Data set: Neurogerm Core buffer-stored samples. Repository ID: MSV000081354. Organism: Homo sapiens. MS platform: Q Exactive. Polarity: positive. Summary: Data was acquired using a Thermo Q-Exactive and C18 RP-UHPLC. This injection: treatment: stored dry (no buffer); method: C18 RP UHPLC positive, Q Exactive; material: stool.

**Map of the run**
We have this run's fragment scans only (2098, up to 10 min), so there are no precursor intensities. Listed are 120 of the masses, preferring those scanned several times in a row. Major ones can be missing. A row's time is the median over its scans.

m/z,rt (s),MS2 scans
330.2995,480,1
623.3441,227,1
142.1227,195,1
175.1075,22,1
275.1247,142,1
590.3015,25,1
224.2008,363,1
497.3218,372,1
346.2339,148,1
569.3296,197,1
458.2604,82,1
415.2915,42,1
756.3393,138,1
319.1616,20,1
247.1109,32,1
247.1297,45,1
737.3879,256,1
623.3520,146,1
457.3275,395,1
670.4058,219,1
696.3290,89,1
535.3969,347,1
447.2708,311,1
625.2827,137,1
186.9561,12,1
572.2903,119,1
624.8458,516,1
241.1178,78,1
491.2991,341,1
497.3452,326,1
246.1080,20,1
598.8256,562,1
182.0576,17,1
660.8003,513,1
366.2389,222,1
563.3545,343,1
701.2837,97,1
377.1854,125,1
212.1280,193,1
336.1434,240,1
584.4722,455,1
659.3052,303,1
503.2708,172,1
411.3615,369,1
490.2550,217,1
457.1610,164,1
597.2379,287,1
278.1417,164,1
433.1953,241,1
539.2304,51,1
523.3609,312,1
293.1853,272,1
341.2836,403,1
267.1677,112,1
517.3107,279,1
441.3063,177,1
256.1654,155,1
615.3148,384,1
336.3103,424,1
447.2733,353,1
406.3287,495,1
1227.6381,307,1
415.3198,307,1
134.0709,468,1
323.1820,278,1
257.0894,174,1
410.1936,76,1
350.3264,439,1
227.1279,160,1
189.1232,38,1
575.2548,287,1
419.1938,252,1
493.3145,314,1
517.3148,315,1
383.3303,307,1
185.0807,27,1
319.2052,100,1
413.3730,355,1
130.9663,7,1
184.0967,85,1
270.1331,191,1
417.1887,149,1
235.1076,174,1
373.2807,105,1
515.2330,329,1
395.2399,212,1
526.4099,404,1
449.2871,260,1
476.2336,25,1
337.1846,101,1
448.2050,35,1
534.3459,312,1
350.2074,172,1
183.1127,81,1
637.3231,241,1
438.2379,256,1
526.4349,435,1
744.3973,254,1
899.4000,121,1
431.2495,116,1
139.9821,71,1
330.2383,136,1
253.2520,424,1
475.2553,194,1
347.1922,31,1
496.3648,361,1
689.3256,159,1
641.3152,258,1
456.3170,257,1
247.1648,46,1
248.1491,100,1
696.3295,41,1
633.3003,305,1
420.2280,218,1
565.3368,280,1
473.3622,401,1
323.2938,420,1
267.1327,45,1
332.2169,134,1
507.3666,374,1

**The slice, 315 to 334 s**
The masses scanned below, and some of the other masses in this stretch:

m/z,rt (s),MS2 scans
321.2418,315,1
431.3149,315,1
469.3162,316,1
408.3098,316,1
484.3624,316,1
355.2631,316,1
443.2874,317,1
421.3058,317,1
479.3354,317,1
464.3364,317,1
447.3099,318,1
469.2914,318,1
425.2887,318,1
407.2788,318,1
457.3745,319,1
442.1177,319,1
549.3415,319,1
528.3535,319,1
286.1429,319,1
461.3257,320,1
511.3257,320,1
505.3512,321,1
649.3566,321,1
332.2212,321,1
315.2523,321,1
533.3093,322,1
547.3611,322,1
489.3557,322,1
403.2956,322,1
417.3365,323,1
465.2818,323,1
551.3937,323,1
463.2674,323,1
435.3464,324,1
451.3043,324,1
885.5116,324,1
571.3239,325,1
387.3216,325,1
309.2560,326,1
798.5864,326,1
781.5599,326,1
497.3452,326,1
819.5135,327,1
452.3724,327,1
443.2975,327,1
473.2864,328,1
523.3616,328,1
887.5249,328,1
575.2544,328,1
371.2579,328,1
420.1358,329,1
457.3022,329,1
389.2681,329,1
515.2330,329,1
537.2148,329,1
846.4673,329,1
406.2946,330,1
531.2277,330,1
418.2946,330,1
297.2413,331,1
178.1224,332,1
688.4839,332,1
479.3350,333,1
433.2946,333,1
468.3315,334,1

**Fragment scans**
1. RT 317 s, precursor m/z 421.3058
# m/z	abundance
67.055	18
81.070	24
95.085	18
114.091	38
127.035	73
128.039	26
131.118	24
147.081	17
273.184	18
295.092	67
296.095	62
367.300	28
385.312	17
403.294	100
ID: Ion formula probably C24H41N2O4+.
Assigned peaks: 67.055 C5H7+ | 81.070 C6H9+ | 95.085 C7H11+ | 114.091 C6H12NO+ | 131.118 C6H15N2O+ | 147.081 C10H11O+ | 273.184 C18H25O2+ | 403.294 C24H39N2O3+

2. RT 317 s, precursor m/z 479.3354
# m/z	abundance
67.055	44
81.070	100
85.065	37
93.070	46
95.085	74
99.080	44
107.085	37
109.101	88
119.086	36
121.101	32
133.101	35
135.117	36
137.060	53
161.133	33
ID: Likely formula C28H46O6 ([M+H]+, ion C28H47O6+).
Assigned peaks: 67.055 C5H7+ | 81.070 C6H9+ | 85.065 C5H9O+ | 93.070 C7H9+ | 95.085 C7H11+ | 99.080 C6H11O+ | 107.085 C8H11+ | 109.101 C8H13+ | 119.086 C9H11+ | 121.101 C9H13+ | 133.101 C10H13+ | 135.117 C10H15+ | 137.060 C8H9O2+ | 161.133 C12H17+

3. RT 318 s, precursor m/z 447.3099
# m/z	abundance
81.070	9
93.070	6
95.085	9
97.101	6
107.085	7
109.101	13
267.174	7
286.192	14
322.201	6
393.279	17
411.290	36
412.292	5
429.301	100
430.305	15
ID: The ion is C27H43O5+.
Assigned peaks: 81.070 C6H9+ | 93.070 C7H9+ | 95.085 C7H11+ | 97.101 C7H13+ | 107.085 C8H11+ | 109.101 C8H13+ | 286.192 C19H26O2+• | 393.279 C27H37O2+ | 411.290 C27H39O3+ | 429.301 C27H41O4+

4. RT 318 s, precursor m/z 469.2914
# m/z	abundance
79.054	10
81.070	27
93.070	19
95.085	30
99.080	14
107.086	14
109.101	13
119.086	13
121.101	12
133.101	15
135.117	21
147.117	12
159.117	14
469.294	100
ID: Ion formula probably C27H42NaO5+. Another ion of the same compound would help confirm this.
Assigned peaks: 79.054 C6H7+ | 81.070 C6H9+ | 93.070 C7H9+ | 95.085 C7H11+ | 99.080 C6H11O+ | 107.086 C8H11+ | 109.101 C8H13+ | 119.086 C9H11+ | 121.101 C9H13+ | 133.101 C10H13+ | 135.117 C10H15+ | 147.117 C11H15+ | 159.117 C12H15+ | 469.294 precursor

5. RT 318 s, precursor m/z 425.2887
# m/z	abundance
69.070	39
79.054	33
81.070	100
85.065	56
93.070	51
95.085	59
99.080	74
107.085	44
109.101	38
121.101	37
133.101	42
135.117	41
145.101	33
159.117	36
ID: Likely formula C24H40O6 ([M+H]+, ion C24H41O6+).
Assigned peaks: 69.070 C5H9+ | 79.054 C6H7+ | 81.070 C6H9+ | 85.065 C5H9O+ | 93.070 C7H9+ | 95.085 C7H11+ | 99.080 C6H11O+ | 107.085 C8H11+ | 109.101 C8H13+ | 121.101 C9H13+ | 133.101 C10H13+ | 135.117 C10H15+ | 145.101 C11H13+ | 159.117 C12H15+
Structure candidates for C24H40O6 [M+H]+, most likely first: muqubilone, CC(=O)CCCC(C)(C)C(=O)CCC(C)=CCCC1(C)CCC(C(C)C(=O)O)OO1, p=23% | CCC1C(CCCCCCC2(C)CC(C)(CC(=O)O)OO2)C2C(O)C(O)C=C(C)C12, p=4% | not listed, p=73%

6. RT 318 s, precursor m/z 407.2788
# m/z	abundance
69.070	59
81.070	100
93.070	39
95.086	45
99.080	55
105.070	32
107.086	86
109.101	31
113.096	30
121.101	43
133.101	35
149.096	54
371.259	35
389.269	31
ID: The ion is C24H39O5+.
Assigned peaks: 69.070 C5H9+ | 81.070 C6H9+ | 93.070 C7H9+ | 95.086 C7H11+ | 99.080 C6H11O+ | 105.070 C8H9+ | 107.086 C8H11+ | 109.101 C8H13+ | 113.096 C7H13O+ | 121.101 C9H13+ | 133.101 C10H13+ | 149.096 C10H13O+ | 371.259 C24H35O3+ | 389.269 C24H37O4+

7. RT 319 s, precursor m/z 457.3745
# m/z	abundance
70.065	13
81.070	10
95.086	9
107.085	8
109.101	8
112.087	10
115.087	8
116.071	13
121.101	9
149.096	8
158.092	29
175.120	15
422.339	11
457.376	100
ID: Likely formula C24H48N4O4 ([M+H]+, ion C24H49N4O4+). Likely class: Carboxylic acids and derivatives.
Assigned peaks: 70.065 C4H8N+ | 81.070 C6H9+ | 95.086 C7H11+ | 107.085 C8H11+ | 109.101 C8H13+ | 112.087 C5H10N3+ | 115.087 C5H11N2O+ | 116.071 C5H10NO2+ | 121.101 C9H13+ | 149.096 C10H13O+ | 158.092 C6H12N3O2+ | 422.339 C24H44N3O3+ | 457.376 precursor
Structure candidates for C24H48N4O4 [M+H]+, most likely first: CCCCCCCCCCCCCCCC(O)CC(=O)NC(CCCNC(=N)N)C(=O)O (in silico), p=8% | CCCCCCC(O)CCCCCCCCCCC(=O)NC(CCCNC(=N)N)C(=O)O (in silico), p=7% | not listed, p=85%

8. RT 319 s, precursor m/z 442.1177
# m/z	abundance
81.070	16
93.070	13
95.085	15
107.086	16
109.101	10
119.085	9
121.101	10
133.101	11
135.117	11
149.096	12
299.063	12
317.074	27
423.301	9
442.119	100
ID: [M+Na]+ of C20H19F2N3O5; best candidate, uncertain: Dolutegravir, CC1CCOC2Cn3cc(C(=O)NCc4ccc(F)cc4F)c(=O)c(O)c3C(=O)N12. Likely class: Pyridines and derivatives. A better scan would help confirm this.
Assigned peaks: 81.070 C6H9+ | 93.070 C7H9+ | 95.085 C7H11+ | 107.086 C8H11+ | 109.101 C8H13+ | 119.085 C9H11+ | 121.101 C9H13+ | 133.101 C10H13+ | 135.117 C10H15+ | 442.119 precursor
Structure candidates for C20H19F2N3O5 [M+Na]+, most likely first: Dolutegravir, CC1CCOC2Cn3cc(C(=O)NCc4ccc(F)cc4F)c(=O)c(O)c3C(=O)N12, p=62% | not listed, p=38%

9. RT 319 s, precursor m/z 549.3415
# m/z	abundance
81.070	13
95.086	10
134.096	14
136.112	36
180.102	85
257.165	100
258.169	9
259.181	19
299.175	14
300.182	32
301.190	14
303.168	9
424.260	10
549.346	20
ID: Small ions: 136.112 C9H14N+, 134.096 C9H12N+, 95.086 C7H11+, 81.070 C6H9+. No formula scored well. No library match.

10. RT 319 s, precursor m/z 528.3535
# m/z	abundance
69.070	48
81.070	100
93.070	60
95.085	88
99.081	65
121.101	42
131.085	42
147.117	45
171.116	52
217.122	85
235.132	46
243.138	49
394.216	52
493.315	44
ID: Likely formula C28H46O8 ([M+NH4]+, ion C28H50NO8+).
Assigned peaks: 69.070 C5H9+ | 81.070 C6H9+ | 93.070 C7H9+ | 95.085 C7H11+ | 99.081 C6H11O+ | 121.101 C9H13+ | 131.085 C10H11+ | 147.117 C11H15+ | 171.116 C13H15+ | 217.122 C14H17O2+ | 235.132 C14H19O3+ | 243.138 C16H19O2+ | 493.315 C28H45O7+

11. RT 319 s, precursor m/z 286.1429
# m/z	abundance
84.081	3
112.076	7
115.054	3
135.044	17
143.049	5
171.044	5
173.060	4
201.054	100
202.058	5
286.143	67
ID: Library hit: Piperine; C17H19NO3; [M+H]+; O=C(C=CC=Cc1ccc2c(c1)OCO2)N1CCCCC1.
Assigned peaks: 84.081 C5H10N+ tetrahydropyridinium (piperidine type) | 112.076 C6H10NO+ | 115.054 C9H7+ | 135.044 C8H7O2+ | 143.049 C10H7O+ | 171.044 C11H7O2+ | 173.060 C11H9O2+ | 201.054 C12H9O3+ | 286.143 precursor

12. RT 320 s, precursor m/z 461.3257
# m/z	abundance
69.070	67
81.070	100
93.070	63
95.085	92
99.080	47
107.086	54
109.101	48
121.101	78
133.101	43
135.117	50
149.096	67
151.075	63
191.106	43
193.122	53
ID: The ion is C28H45O5+.
Assigned peaks: 69.070 C5H9+ | 81.070 C6H9+ | 93.070 C7H9+ | 95.085 C7H11+ | 99.080 C6H11O+ | 107.086 C8H11+ | 109.101 C8H13+ | 121.101 C9H13+ | 133.101 C10H13+ | 135.117 C10H15+ | 149.096 C10H13O+ | 151.075 C9H11O2+ | 191.106 C12H15O2+ | 193.122 C12H17O2+

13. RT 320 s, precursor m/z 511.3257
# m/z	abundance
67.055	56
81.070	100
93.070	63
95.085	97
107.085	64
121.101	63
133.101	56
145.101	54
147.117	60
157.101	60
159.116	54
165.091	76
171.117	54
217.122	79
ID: Elutes with scan 10, and together they fit one molecule, C28H46O8, as [M+NH4]+ there and [M+H]+ here. The ion is then C28H47O8+.
Assigned peaks: 67.055 C5H7+ | 81.070 C6H9+ | 93.070 C7H9+ | 95.085 C7H11+ | 107.085 C8H11+ | 121.101 C9H13+ | 133.101 C10H13+ | 145.101 C11H13+ | 147.117 C11H15+ | 157.101 C12H13+ | 159.116 C12H15+ | 165.091 C10H13O2+ | 171.117 C13H15+ | 217.122 C14H17O2+

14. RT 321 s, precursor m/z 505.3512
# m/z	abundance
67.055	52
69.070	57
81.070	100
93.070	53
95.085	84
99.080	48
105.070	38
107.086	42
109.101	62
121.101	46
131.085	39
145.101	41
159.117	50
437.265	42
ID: The ion is C30H49O6+.
Assigned peaks: 67.055 C5H7+ | 69.070 C5H9+ | 81.070 C6H9+ | 93.070 C7H9+ | 95.085 C7H11+ | 99.080 C6H11O+ | 105.070 C8H9+ | 107.086 C8H11+ | 109.101 C8H13+ | 121.101 C9H13+ | 131.085 C10H11+ | 145.101 C11H13+ | 159.117 C12H15+

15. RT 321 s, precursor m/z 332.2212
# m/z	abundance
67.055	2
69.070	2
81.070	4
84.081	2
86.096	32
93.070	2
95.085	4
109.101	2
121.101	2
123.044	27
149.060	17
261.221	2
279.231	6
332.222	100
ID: Ion formula probably C20H30NO3+.
Assigned peaks: 67.055 C5H7+ | 69.070 C5H9+ | 81.070 C6H9+ | 84.081 C5H10N+ | 86.096 C5H12N+ | 93.070 C7H9+ | 95.085 C7H11+ | 109.101 C8H13+ | 121.101 C9H13+ | 123.044 C7H7O2+ | 149.060 C9H9O2+ | 261.221 C18H29O+ | 332.222 precursor

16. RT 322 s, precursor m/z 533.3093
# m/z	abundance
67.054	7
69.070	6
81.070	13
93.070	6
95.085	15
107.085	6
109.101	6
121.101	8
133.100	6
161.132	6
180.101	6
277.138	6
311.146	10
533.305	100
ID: Appears at about the same time as scan 10, and the two masses fit one molecule, C28H46O8, as [M+NH4]+ there and [M+Na]+ here. So this ion is probably C28H46NaO8+.
Assigned peaks: 67.054 C5H7+ | 69.070 C5H9+ | 81.070 C6H9+ | 93.070 C7H9+ | 95.085 C7H11+ | 107.085 C8H11+ | 109.101 C8H13+ | 121.101 C9H13+ | 133.100 C10H13+ | 161.132 C12H17+ | 311.146 C14H24NaO6+ | 533.305 precursor

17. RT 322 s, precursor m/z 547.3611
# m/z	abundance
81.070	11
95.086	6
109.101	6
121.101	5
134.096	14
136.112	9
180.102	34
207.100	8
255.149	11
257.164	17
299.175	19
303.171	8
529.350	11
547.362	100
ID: Neutral losses: H2O to 529.350. Small ions: 136.112 C9H14N+, 134.096 C9H12N+, 121.101 C9H13+, 109.101 C8H13+, 95.086 C7H11+, 81.070 C6H9+. Formula candidates: C26H52N4O6P+ 0.08. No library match.

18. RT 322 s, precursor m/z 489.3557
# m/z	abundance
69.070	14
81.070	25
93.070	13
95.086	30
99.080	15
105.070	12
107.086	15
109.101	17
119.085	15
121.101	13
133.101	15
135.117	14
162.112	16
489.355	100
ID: The ion is C30H49O5+.
Assigned peaks: 69.070 C5H9+ | 81.070 C6H9+ | 93.070 C7H9+ | 95.086 C7H11+ | 99.080 C6H11O+ | 105.070 C8H9+ | 107.086 C8H11+ | 109.101 C8H13+ | 119.085 C9H11+ | 121.101 C9H13+ | 133.101 C10H13+ | 135.117 C10H15+ | 489.355 precursor

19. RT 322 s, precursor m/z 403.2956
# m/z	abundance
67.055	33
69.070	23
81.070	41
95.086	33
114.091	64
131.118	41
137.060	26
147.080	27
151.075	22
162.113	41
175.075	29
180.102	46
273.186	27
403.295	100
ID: Ion formula probably C24H39N2O3+.
Assigned peaks: 67.055 C5H7+ | 69.070 C5H9+ | 81.070 C6H9+ | 95.086 C7H11+ | 114.091 C6H12NO+ | 131.118 C6H15N2O+ | 137.060 C8H9O2+ | 147.080 C10H11O+ | 151.075 C9H11O2+ | 162.113 C7H16NO3+ | 175.075 C11H11O2+ | 180.102 C10H14NO2+ | 273.186 C18H25O2+ | 403.295 precursor

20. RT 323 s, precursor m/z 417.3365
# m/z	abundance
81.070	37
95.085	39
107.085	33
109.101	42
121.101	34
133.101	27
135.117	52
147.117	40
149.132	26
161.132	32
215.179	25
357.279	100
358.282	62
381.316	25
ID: The ion is C27H45O3+.
Assigned peaks: 81.070 C6H9+ | 95.085 C7H11+ | 107.085 C8H11+ | 109.101 C8H13+ | 121.101 C9H13+ | 133.101 C10H13+ | 135.117 C10H15+ | 147.117 C11H15+ | 149.132 C11H17+ | 161.132 C12H17+ | 215.179 C16H23+ | 357.279 C24H37O2+ | 381.316 C27H41O+
Structure candidates for C27H46O4 [M+H-H2O]+, most likely first: CC(C)OC1CC2CC(O)CCC2(C)C2CCC3(C)C(C(C)CCC(=O)O)CCC3C12, p=7% | CC(C)OC(=O)CCC(C)C1CCC2C3C(O)CC4CC(O)CCC4(C)C3CCC12C, p=5% | CC(C)OC1CCC2(C)C(C1)CC(O)C1C2CCC2(C)C(C(C)CCC(=O)O)CCC12, p=5% | not listed, p=83%

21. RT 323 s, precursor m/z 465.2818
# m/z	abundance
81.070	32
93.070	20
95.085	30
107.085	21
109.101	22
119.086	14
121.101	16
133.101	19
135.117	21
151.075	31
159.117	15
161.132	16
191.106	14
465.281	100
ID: Small ions: 161.132 C12H17+, 159.117 C12H15+, 135.117 C10H15+, 133.101 C10H13+, 121.101 C9H13+, 119.086 C9H11+, 109.101 C8H13+, 107.085 C8H11+, 95.085 C7H11+, 93.070 C7H9+, 81.070 C6H9+. No formula scored well. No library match.

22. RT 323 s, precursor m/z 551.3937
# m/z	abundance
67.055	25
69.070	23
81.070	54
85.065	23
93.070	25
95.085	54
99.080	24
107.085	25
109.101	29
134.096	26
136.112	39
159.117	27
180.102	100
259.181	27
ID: Small ions: 159.117 C12H15+, 136.112 C9H14N+, 134.096 C9H12N+, 109.101 C8H13+, 107.085 C8H11+, 95.085 C7H11+, 93.070 C7H9+, 85.065 C5H9O+, 81.070 C6H9+, 69.070 C5H9+, 67.055 C5H7+. No formula scored well. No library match.

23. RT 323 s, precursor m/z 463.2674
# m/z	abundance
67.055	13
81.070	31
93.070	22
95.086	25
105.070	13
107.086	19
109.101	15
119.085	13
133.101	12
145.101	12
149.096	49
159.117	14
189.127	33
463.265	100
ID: Formula candidates: C26H39O7+ 0.57. If right, neutral C26H38O7, [M+H]+. Under C26H39O7+: assigned product ions: 189.127 C13H17O+, 159.117 C12H15+, 149.096 C10H13O+, 145.101 C11H13+, 133.101 C10H13+, 119.085 C9H11+, 109.101 C8H13+, 107.086 C8H11+, 105.070 C8H9+, 95.086 C7H11+, 93.070 C7H9+, 81.070 C6H9+, 67.055 C5H7+. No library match.

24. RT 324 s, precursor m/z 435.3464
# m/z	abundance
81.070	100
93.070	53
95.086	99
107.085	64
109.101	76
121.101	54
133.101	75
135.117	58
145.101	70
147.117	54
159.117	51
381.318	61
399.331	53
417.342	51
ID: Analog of Panaxatriol (CC1(C)CCCC(C)(C2CCC3(C)C2C(O)CC2C4(C)CCC(O)C(C)(C)C4C(O)CC23C)O1); mass difference -42.0470, -C3H6. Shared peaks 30, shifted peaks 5. That gives C27H46O4 ([M+H]+). The link is tentative.
Assigned peaks: 81.070 C6H9+ | 93.070 C7H9+ | 95.086 C7H11+ | 107.085 C8H11+ | 109.101 C8H13+ | 121.101 C9H13+ | 133.101 C10H13+ | 135.117 C10H15+ | 145.101 C11H13+ | 147.117 C11H15+ | 159.117 C12H15+

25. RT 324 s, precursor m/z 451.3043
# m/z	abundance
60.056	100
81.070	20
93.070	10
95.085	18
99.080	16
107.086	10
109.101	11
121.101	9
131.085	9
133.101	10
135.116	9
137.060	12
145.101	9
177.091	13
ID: Ion formula probably C26H43O6+. A better scan would help confirm this.
Assigned peaks: 81.070 C6H9+ | 93.070 C7H9+ | 95.085 C7H11+ | 99.080 C6H11O+ | 107.086 C8H11+ | 109.101 C8H13+ | 121.101 C9H13+ | 131.085 C10H11+ | 133.101 C10H13+ | 135.116 C10H15+ | 137.060 C8H9O2+ | 145.101 C11H13+ | 177.091 C11H13O2+

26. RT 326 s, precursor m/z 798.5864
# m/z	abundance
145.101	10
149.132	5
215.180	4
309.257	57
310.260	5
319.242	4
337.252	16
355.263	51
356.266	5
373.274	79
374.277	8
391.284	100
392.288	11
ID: [2M+NH4]+ of C24H38O4; best candidate, uncertain: 12-Ketolithocholic acid, CC(CCC(=O)O)C1CCC2C3CCC4CC(O)CCC4(C)C3CC(=O)C12C. Likely class: Steroids and steroid derivatives. Another ion of the same compound would help confirm this.
Assigned peaks: 145.101 C11H13+ | 149.132 C11H17+ | 215.180 C16H23+ | 309.257 C23H33+ | 319.242 C24H31+ | 337.252 C24H33O+ | 355.263 C24H35O2+ | 373.274 C24H37O3+ | 391.284 C24H39O4+

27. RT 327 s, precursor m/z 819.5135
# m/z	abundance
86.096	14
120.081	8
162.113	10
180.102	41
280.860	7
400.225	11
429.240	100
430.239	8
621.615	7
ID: Elutes with scan 26, and together they fit one molecule, C24H38O4, as [2M+NH4]+ there and [2M+K]+ here. Without that clue: Small ions: 162.113 C7H16NO3+, 120.081 C8H10N+, 86.096 C5H12N+. No formula scored well. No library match.

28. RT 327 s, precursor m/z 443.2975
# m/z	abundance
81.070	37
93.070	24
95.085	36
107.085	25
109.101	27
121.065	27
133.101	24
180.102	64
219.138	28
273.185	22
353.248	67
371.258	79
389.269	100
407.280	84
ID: Small ions: 133.101 C10H13+, 109.101 C8H13+, 107.085 C8H11+, 95.085 C7H11+, 93.070 C7H9+, 81.070 C6H9+. Formula candidates: C24H43O7+ 0.12. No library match. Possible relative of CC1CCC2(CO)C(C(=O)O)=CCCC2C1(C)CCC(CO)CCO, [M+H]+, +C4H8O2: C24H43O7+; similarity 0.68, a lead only.

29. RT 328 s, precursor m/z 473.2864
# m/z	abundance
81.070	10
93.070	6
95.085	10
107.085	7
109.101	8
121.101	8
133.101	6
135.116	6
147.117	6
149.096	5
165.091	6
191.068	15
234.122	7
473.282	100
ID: Small ions: 147.117 C11H15+, 135.116 C10H15+, 133.101 C10H13+, 121.101 C9H13+, 109.101 C8H13+, 107.085 C8H11+, 95.085 C7H11+, 93.070 C7H9+, 81.070 C6H9+. Formula candidates: C26H42NaO6+ 0.40. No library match.

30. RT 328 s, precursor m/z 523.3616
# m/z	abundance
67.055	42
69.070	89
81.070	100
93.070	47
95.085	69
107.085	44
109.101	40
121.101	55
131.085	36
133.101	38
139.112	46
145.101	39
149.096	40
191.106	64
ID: Ion formula probably C30H51O7+.
Assigned peaks: 67.055 C5H7+ | 69.070 C5H9+ | 81.070 C6H9+ | 93.070 C7H9+ | 95.085 C7H11+ | 107.085 C8H11+ | 109.101 C8H13+ | 121.101 C9H13+ | 131.085 C10H11+ | 133.101 C10H13+ | 139.112 C9H15O+ | 145.101 C11H13+ | 149.096 C10H13O+ | 191.106 C12H15O2+

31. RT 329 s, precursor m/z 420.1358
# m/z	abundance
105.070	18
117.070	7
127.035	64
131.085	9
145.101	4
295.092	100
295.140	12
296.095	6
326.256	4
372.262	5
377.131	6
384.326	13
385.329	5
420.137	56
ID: Likely Dolutegravir, CC1CCOC2Cn3cc(C(=O)NCc4ccc(F)cc4F)c(=O)c(O)c3C(=O)N12 (C20H19F2N3O5, [M+H]+). Likely class: Pyridines and derivatives.
Assigned peaks: 105.070 C8H9+ | 117.070 C9H9+ | 131.085 C10H11+ | 295.092 C19H13F2O+ | 377.131 C19H19F2N2O4+ | 420.137 precursor
Structure candidates for C20H19F2N3O5 [M+H]+, most likely first: Dolutegravir, CC1CCOC2Cn3cc(C(=O)NCc4ccc(F)cc4F)c(=O)c(O)c3C(=O)N12, p=82% | COc1c2n(cc(C(=O)NCc3ccc(F)cc3F)c1=O)CC1OCC(C)N1C2=O, p=5% | not listed, p=13%

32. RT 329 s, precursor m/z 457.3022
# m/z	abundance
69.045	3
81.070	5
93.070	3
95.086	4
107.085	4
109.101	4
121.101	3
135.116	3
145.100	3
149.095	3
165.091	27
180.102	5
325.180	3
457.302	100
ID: Small ions: 145.100 C11H13+, 121.101 C9H13+, 109.101 C8H13+, 107.085 C8H11+, 95.086 C7H11+, 93.070 C7H9+, 81.070 C6H9+, 69.045 C3H5N2+. No formula scored well. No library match.

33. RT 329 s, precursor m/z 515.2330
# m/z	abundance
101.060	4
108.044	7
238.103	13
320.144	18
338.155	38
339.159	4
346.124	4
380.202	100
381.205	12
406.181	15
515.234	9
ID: Likely formula C31H31FN2O4 ([M+H]+, ion C31H32FN2O4+).
Assigned peaks: 108.044 C6H6NO+ | 238.103 C16H13FN+ | 515.234 precursor
Structure candidates for C31H31FN2O4 [M+H]+, most likely first: CC(C)c1c(C(=O)Nc2ccc(O)cc2)c(-c2ccccc2)c(-c2ccc(F)cc2)n1CCCCC(=O)O (in silico), p=16% | not listed, p=84%

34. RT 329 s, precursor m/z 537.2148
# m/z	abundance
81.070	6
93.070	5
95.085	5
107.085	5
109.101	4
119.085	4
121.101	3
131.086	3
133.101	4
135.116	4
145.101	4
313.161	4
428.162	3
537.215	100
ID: Appears at about the same time as scan 33, and together they fit one molecule, C31H31FN2O4, as [M+H]+ there and [M+Na]+ here. The ion is then C31H31FN2NaO4+.
Assigned peaks: 81.070 C6H9+ | 93.070 C7H9+ | 95.085 C7H11+ | 107.085 C8H11+ | 109.101 C8H13+ | 119.085 C9H11+ | 131.086 C10H11+ | 133.101 C10H13+ | 135.116 C10H15+ | 145.101 C11H13+ | 313.161 C20H22FO2+ | 537.215 precursor

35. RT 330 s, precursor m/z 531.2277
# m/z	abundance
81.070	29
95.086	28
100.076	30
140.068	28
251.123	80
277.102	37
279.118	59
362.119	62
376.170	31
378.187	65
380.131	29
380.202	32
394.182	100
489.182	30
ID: Neutral losses: C3H6 to 489.182. Small ions: 95.086 C7H11+, 81.070 C6H9+. No formula scored well. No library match.

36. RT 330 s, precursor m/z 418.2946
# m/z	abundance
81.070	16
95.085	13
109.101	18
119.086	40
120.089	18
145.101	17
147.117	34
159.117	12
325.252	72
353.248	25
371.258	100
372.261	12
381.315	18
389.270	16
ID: The ion is C25H40NO4+.
Assigned peaks: 81.070 C6H9+ | 95.085 C7H11+ | 109.101 C8H13+ | 119.086 C9H11+ | 145.101 C11H13+ | 147.117 C11H15+ | 159.117 C12H15+ | 325.252 C23H33O+ | 353.248 C24H33O2+ | 371.258 C24H35O3+ | 389.270 C24H37O4+
Structure candidates for C25H36O4 [M+NH4]+, most likely first: 3Beta-Angeloyloxykaur-16-en-19-oic acid, C=C1CC23CCC4C(C)(CCC(OC(=O)C(C)=CC)C4(C)C(=O)O)C2CCC1C3, p=14% | not listed, p=86%

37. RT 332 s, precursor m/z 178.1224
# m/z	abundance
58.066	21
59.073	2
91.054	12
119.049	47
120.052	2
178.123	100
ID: The ion is C11H16NO+.
Assigned peaks: 58.066 C3H8N+ | 91.054 C7H7+ | 119.049 C8H7O+ | 178.123 precursor
Structure candidates for C11H16NO [M]+, most likely first: (3-formylphenyl)methyl-trimethylazanium, C[N+](C)(C)Cc1cccc(C=O)c1, p=34% | (2-formylphenyl)methyl-trimethylazanium, C[N+](C)(C)Cc1ccccc1C=O, p=27% | trimethyl(phenacyl)azanium, C[N+](C)(C)CC(=O)c1ccccc1, p=16% | (4-formylphenyl)methyl-trimethylazanium, C[N+](C)(C)Cc1ccc(C=O)cc1, p=4% | not listed, p=19%

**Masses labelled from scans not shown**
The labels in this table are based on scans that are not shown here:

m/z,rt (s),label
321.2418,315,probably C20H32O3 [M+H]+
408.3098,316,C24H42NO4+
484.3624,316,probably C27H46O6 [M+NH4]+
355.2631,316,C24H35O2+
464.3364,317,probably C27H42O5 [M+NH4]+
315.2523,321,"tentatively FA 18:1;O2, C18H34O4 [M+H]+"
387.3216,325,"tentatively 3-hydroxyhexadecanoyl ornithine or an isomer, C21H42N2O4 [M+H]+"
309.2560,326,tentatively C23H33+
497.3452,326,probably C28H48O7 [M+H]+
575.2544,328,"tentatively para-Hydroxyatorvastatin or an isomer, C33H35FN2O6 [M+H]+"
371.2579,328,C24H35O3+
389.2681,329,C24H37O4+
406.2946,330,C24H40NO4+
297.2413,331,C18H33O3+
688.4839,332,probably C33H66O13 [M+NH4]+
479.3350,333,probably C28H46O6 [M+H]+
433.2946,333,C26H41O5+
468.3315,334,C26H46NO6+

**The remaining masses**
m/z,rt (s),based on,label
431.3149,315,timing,probably [M+H-2H2O]+ of the molecule that gives 484.3624 (C27H46O6)
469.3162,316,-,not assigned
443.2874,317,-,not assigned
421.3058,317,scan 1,tentatively C24H41N2O4+
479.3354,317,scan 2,probably C28H46O6 [M+H]+
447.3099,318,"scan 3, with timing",probably [M+H]+ of the molecule that gives 464.3364 (C27H42O5)
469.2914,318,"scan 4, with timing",probably [M+Na]+ of the molecule that gives 464.3364 (C27H42O5)
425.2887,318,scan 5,probably C24H40O6 [M+H]+
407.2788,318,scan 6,C24H39O5+
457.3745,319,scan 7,probably C24H48N4O4 [M+H]+
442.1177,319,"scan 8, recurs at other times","tentatively Dolutegravir, C20H19F2N3O5 [M+Na]+ (perhaps background, or a peak's tail)"
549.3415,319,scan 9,not assigned
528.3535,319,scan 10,probably C28H46O8 [M+NH4]+
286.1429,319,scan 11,"putatively Piperine, C17H19NO3 [M+H]+"
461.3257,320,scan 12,C28H45O5+
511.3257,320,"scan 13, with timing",probably [M+H]+ of the molecule that gives 528.3535 (C28H46O8)
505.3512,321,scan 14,C30H49O6+
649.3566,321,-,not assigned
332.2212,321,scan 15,tentatively C20H30NO3+
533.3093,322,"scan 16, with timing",probably [M+Na]+ of the molecule that gives 528.3535 (C28H46O8)
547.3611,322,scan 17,not assigned
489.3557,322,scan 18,C30H49O5+
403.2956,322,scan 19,tentatively C24H39N2O3+
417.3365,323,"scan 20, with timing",probably [M+H-H2O]+ of the molecule that gives 435.3464 (C27H46O4)
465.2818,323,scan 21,not assigned
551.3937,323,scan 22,not assigned
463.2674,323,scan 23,not assigned
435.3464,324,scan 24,probably C27H46O4 [M+H]+
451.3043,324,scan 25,tentatively C26H43O6+
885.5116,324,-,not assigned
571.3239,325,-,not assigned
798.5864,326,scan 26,"tentatively 12-Ketolithocholic acid, C24H38O4 [2M+NH4]+"
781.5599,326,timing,probably [2M+H]+ of the molecule that gives 798.5864 (tentatively 12-Ketolithocholic acid)
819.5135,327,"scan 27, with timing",probably [2M+K]+ of the molecule that gives 798.5864 (tentatively 12-Ketolithocholic acid)
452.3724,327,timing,probably [M+NH4]+ of the molecule that gives 435.3464 (C27H46O4)
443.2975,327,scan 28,not assigned
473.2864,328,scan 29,not assigned
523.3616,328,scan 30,tentatively C30H51O7+
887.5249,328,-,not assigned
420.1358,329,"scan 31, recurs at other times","likely Dolutegravir, C20H19F2N3O5 [M+H]+ (perhaps background, or a peak's tail)"
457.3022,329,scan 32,not assigned
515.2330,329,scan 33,probably C31H31FN2O4 [M+H]+
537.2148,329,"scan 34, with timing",probably [M+Na]+ of the molecule that gives 515.2330 (C31H31FN2O4)
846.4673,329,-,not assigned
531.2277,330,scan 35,not assigned
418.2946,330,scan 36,C25H40NO4+
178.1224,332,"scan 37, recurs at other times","C11H16NO+ (perhaps background, or a peak's tail)"

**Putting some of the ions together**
- At 316 s, 2 masses probably come from one molecule, C27H46O6: 484.3624 [M+NH4]+ and 431.3149 [M+H-2H2O]+.
- At 317 s, 3 masses probably come from one molecule, C27H42O5: 464.3364 [M+NH4]+, 447.3099 [M+H]+ and 469.2914 [M+Na]+.
- At 319 s, 3 masses probably come from one molecule, C28H46O8: 528.3535 [M+NH4]+, 511.3257 [M+H]+ and 533.3093 [M+Na]+.
- At 324 s, 3 masses probably come from one molecule, C27H46O4: 435.3464 [M+H]+, 452.3724 [M+NH4]+ and 417.3365 [M+H-H2O]+.
- At 326 s, 3 masses probably come from one molecule, tentatively 12-Ketolithocholic acid (C24H38O4): 798.5864 [2M+NH4]+, 781.5599 [2M+H]+ and 819.5135 [2M+K]+.
- At 329 s, 2 masses probably come from one molecule, C31H31FN2O4: 515.2330 [M+H]+ and 537.2148 [M+Na]+.